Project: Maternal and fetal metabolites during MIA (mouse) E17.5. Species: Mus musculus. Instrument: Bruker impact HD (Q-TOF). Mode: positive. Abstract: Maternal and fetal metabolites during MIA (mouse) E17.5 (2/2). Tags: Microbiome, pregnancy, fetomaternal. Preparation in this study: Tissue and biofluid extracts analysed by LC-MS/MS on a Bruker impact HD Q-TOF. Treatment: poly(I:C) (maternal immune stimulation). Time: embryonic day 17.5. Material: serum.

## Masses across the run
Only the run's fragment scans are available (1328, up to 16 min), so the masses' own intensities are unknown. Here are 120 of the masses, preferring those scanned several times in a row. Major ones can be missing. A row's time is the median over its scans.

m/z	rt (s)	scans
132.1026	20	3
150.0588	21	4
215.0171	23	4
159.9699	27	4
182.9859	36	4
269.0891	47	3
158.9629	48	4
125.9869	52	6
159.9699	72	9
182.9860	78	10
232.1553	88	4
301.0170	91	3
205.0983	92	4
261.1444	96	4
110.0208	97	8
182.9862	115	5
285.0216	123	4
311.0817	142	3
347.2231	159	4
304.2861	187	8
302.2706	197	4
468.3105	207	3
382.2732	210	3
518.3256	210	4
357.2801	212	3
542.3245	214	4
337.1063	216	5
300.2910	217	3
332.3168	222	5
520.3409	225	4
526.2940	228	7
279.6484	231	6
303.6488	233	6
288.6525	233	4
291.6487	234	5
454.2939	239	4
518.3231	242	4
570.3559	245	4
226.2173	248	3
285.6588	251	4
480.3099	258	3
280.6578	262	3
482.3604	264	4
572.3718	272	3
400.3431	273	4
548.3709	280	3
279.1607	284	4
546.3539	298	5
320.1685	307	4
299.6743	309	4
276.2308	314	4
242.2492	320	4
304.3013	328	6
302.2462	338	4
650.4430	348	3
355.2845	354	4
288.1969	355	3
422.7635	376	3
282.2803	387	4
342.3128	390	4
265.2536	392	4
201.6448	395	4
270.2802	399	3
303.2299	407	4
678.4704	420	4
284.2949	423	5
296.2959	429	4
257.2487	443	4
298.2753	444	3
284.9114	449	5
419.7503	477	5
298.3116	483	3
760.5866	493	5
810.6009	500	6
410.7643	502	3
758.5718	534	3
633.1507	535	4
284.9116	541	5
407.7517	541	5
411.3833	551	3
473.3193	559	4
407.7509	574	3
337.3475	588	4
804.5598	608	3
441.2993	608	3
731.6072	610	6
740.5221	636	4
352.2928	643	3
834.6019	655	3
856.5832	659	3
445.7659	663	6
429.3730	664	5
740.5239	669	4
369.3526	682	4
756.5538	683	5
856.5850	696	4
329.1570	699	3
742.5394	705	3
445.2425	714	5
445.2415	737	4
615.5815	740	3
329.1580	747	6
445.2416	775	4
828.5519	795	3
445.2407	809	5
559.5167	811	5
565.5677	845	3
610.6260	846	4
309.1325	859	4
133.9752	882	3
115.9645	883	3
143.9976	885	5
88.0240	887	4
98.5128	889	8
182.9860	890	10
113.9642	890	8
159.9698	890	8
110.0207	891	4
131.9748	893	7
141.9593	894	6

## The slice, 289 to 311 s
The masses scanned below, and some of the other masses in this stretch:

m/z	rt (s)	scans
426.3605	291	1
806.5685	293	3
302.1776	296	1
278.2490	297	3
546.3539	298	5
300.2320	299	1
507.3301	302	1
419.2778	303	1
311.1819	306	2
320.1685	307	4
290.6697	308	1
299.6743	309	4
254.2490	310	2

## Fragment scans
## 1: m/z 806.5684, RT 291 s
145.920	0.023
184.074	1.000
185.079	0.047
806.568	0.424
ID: Level 3: PC 38:6 | C46H80NO8P | [M+H]+. Sum composition; the individual chains are not resolved.
Peaks:
  184.074 C5H15NO4P+
  806.568 precursor

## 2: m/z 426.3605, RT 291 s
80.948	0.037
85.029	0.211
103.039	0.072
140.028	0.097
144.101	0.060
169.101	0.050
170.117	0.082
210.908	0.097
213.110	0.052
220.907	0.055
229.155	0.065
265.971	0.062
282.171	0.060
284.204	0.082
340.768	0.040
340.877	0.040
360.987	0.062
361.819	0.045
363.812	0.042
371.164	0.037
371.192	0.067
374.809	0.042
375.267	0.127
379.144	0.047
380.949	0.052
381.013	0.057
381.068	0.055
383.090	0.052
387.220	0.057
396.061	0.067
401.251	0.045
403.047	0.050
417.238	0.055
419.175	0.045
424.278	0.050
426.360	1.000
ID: Best ion formula, uncertain: C25H48NO4+. A better scan would help confirm this.

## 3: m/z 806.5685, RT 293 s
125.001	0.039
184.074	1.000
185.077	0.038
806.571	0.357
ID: PC 38:6, C46H80NO8P, [M+H]+; phosphatidylcholine by its class-specific fragments.
Peaks:
  184.074 C5H15NO4P+
  806.571 precursor

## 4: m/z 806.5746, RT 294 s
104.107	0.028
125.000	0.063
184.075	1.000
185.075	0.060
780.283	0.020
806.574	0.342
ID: [M+H]+ of PC 38:6, C46H80NO8P. (p = 0.93).
Peaks:
  125.000 C2H6O4P+
  184.075 C5H15NO4P+
  806.574 precursor

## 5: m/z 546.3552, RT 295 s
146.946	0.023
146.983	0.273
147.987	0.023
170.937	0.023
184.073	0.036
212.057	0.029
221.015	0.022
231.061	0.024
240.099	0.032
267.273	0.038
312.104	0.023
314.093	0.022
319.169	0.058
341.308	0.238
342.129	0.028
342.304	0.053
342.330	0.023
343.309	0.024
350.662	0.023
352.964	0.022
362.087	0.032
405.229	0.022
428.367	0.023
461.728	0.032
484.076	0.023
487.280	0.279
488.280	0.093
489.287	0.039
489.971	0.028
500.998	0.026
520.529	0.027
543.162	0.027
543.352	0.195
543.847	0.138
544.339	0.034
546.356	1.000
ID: Probably LPC 20:3, C28H52NO7P, as [M+H]+.

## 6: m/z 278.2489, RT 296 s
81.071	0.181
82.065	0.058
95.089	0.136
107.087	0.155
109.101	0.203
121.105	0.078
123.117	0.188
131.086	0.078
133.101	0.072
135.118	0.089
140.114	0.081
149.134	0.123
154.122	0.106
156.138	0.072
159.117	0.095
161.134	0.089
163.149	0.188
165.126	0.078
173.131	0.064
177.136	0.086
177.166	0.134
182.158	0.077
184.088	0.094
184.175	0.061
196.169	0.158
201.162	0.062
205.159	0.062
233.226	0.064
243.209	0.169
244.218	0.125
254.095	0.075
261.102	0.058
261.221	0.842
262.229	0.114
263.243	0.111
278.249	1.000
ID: A weak lead: FA 18:3 amide, C18H31NO, [M+H]+. (p = 0.52).
Peaks:
  81.071 C6H9+
  82.065 C5H8N+
  109.101 C8H13+
  123.117 C9H15+
  131.086 C10H11+
  133.101 C10H13+
  135.118 C10H15+
  149.134 C11H17+
  156.138 C9H18NO+
  161.134 C12H17+
  163.149 C12H19+
  177.166 C13H21+
  196.169 C12H22NO+
  205.159 C14H21O+
  233.226 C17H29+
  261.221 C18H29O+
  278.249 precursor

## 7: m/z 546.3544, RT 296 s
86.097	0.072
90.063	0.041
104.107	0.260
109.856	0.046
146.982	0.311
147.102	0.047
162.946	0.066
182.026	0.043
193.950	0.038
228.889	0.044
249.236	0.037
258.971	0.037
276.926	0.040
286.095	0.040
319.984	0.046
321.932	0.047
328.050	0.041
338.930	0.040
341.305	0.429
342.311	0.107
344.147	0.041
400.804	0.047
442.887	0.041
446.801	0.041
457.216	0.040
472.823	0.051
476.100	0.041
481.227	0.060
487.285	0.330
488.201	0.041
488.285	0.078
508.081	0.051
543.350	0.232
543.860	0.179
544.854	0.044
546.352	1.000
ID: Neutral losses: C3H9N to 487.285. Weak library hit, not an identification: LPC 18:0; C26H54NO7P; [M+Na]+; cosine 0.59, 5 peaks.

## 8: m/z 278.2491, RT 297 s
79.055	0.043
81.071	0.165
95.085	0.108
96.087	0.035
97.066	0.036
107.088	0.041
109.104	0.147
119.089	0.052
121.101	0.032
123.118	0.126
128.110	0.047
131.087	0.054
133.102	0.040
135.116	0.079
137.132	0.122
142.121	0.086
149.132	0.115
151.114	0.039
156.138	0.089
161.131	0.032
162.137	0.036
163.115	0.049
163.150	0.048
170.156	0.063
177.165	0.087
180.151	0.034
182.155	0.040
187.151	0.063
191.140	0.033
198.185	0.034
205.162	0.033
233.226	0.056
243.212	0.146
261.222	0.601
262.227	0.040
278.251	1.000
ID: A weak lead: FA 18:3 amide, C18H31NO, [M+H]+. (p = 0.53).
Peaks:
  79.055 C6H7+
  81.071 C6H9+
  95.085 C7H11+
  97.066 C6H9O+
  121.101 C9H13+
  123.118 C9H15+
  131.087 C10H11+
  133.102 C10H13+
  135.116 C10H15+
  137.132 C10H17+
  149.132 C11H17+
  156.138 C9H18NO+
  163.150 C12H19+
  170.156 C10H20NO+
  177.165 C13H21+
  182.155 C11H20NO+
  198.185 C12H24NO+
  233.226 C17H29+
  243.212 C18H27+
  261.222 C18H29O+
  278.251 precursor

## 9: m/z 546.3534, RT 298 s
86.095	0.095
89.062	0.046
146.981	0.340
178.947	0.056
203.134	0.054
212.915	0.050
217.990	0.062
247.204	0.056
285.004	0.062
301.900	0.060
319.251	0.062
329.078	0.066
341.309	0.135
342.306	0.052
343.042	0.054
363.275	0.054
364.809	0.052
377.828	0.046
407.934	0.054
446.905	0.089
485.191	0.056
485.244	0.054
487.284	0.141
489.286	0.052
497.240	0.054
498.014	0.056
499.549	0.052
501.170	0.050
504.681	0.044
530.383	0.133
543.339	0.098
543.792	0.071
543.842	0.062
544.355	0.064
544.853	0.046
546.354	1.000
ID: Best ion formula, uncertain: C26H54NNaO7P+.

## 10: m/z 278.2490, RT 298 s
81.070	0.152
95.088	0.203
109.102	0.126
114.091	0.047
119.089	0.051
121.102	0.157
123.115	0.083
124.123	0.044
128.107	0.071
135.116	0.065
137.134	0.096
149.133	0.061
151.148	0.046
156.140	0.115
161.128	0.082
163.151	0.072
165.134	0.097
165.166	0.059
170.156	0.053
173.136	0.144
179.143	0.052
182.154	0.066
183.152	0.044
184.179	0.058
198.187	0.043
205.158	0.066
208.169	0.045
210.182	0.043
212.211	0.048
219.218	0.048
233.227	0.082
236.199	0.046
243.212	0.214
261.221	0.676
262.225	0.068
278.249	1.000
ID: A weak lead: FA 18:3 amide, C18H31NO, [M+H]+. (p = 0.55).
Peaks:
  81.070 C6H9+
  109.102 C8H13+
  114.091 C6H12NO+
  121.102 C9H13+
  128.107 C7H14NO+
  137.134 C10H17+
  149.133 C11H17+
  151.148 C11H19+
  156.140 C9H18NO+
  165.166 C12H21+
  179.143 C12H19O+
  182.154 C11H20NO+
  198.187 C12H24NO+
  205.158 C14H21O+
  233.227 C17H29+
  243.212 C18H27+
  261.221 C18H29O+
  278.249 precursor

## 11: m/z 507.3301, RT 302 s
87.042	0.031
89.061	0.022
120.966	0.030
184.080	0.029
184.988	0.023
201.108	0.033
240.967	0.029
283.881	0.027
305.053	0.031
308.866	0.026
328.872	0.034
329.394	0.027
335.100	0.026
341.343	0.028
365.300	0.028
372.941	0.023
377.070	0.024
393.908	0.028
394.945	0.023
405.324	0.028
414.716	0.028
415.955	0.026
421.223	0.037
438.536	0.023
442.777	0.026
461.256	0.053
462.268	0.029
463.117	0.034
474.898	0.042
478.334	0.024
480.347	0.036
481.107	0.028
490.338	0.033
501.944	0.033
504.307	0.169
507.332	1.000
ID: Best ion formula, uncertain: C27H48NaO7+. This ion alone may not settle the call.

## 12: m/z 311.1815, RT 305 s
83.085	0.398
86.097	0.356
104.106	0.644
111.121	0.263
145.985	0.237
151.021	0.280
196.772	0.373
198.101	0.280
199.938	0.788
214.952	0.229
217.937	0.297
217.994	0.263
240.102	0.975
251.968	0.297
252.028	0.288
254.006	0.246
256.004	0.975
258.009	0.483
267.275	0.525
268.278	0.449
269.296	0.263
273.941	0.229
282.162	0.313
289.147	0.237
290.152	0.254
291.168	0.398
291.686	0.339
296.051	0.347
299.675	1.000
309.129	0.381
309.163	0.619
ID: Unknown.

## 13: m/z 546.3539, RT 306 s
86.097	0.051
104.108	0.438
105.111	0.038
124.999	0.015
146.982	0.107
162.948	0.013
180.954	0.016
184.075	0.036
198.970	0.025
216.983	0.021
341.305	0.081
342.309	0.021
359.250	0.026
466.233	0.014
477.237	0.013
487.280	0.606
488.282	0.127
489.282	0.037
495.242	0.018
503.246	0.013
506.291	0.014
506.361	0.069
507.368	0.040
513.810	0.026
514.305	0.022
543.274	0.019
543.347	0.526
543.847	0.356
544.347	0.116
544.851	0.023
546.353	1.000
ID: Probably LPC 18:0, C26H54NO7P, as [M+Na]+. (p = 0.86).
Peaks:
  86.097 C5H12N+
  104.108 C5H14NO+
  146.982 C2H5NaO4P+
  341.305 C21H41O3+
  487.280 C23H45NaO7P+
  546.353 precursor

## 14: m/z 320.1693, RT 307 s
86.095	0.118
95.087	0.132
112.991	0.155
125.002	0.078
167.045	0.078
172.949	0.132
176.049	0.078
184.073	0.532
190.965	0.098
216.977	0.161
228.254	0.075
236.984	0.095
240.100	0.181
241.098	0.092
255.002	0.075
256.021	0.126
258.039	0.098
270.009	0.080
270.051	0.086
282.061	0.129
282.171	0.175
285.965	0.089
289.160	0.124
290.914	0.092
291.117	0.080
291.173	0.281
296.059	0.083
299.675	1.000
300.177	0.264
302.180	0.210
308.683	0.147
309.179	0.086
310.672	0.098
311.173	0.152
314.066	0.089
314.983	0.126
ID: Unknown.

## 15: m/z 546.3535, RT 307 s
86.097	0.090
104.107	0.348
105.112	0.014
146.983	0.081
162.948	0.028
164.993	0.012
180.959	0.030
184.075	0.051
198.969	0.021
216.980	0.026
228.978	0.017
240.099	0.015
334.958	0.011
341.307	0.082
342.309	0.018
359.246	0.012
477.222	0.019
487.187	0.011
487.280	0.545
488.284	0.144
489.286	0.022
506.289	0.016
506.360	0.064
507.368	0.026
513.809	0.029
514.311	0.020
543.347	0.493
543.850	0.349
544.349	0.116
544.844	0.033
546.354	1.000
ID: Probably LPC 18:0, C26H54NO7P, as [M+Na]+. (p = 0.86).
Peaks:
  86.097 C5H12N+
  104.107 C5H14NO+
  146.983 C2H5NaO4P+
  341.307 C21H41O3+
  487.280 C23H45NaO7P+
  546.354 precursor

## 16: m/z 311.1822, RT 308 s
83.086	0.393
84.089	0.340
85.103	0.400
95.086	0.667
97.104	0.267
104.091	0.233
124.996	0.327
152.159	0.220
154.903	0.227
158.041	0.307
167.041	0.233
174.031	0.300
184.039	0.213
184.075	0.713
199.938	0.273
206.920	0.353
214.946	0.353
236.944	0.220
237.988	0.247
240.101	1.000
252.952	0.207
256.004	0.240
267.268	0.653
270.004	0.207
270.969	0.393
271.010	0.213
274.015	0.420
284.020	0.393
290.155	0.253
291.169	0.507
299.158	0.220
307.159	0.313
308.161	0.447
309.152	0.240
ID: Unknown.

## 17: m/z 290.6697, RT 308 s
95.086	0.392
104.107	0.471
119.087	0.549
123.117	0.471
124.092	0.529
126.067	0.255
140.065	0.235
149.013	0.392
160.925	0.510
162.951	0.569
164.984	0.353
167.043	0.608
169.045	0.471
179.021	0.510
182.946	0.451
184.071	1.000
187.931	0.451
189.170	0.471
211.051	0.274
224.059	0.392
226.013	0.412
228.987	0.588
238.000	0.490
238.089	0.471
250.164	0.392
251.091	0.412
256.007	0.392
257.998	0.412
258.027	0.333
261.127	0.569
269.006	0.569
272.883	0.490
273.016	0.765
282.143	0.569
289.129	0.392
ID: Unassigned.

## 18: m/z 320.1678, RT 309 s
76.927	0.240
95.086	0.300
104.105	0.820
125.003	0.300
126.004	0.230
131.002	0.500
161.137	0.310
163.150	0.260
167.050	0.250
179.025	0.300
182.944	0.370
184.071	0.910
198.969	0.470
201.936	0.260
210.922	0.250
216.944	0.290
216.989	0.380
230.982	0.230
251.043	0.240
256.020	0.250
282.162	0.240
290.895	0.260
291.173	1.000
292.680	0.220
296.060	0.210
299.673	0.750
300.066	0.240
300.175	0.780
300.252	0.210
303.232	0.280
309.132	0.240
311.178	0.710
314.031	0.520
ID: Unassigned.

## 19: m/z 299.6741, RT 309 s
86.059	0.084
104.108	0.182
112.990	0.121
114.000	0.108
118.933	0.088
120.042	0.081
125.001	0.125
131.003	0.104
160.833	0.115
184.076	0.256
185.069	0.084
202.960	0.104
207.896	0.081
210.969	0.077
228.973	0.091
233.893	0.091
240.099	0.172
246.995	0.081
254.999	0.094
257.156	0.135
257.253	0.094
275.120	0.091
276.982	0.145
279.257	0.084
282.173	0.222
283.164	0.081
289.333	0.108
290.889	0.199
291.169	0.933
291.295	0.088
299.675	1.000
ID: No annotation.

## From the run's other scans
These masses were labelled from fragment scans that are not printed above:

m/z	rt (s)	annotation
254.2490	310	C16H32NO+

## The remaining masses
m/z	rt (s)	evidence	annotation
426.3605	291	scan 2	tentatively C25H48NO4+
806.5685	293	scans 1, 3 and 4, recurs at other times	PC 38:6, C46H80NO8P [M+H]+ (perhaps background, or a peak's tail)
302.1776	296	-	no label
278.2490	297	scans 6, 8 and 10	tentatively FA 18:3 amide, C18H31NO [M+H]+
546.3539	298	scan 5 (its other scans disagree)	likely LPC 20:3, C28H52NO7P [M+H]+
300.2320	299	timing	probably [M+Na]+ of the molecule that gives 278.2490 (tentatively FA 18:3 amide)
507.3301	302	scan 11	tentatively C27H48NaO7+
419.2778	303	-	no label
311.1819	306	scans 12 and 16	no label
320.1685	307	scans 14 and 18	no label
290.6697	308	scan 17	no label
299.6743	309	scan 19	no label

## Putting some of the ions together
- At 297 s, 2 masses probably come from one molecule, tentatively FA 18:3 amide (C18H31NO): 278.2490 [M+H]+ and 300.2320 [M+Na]+.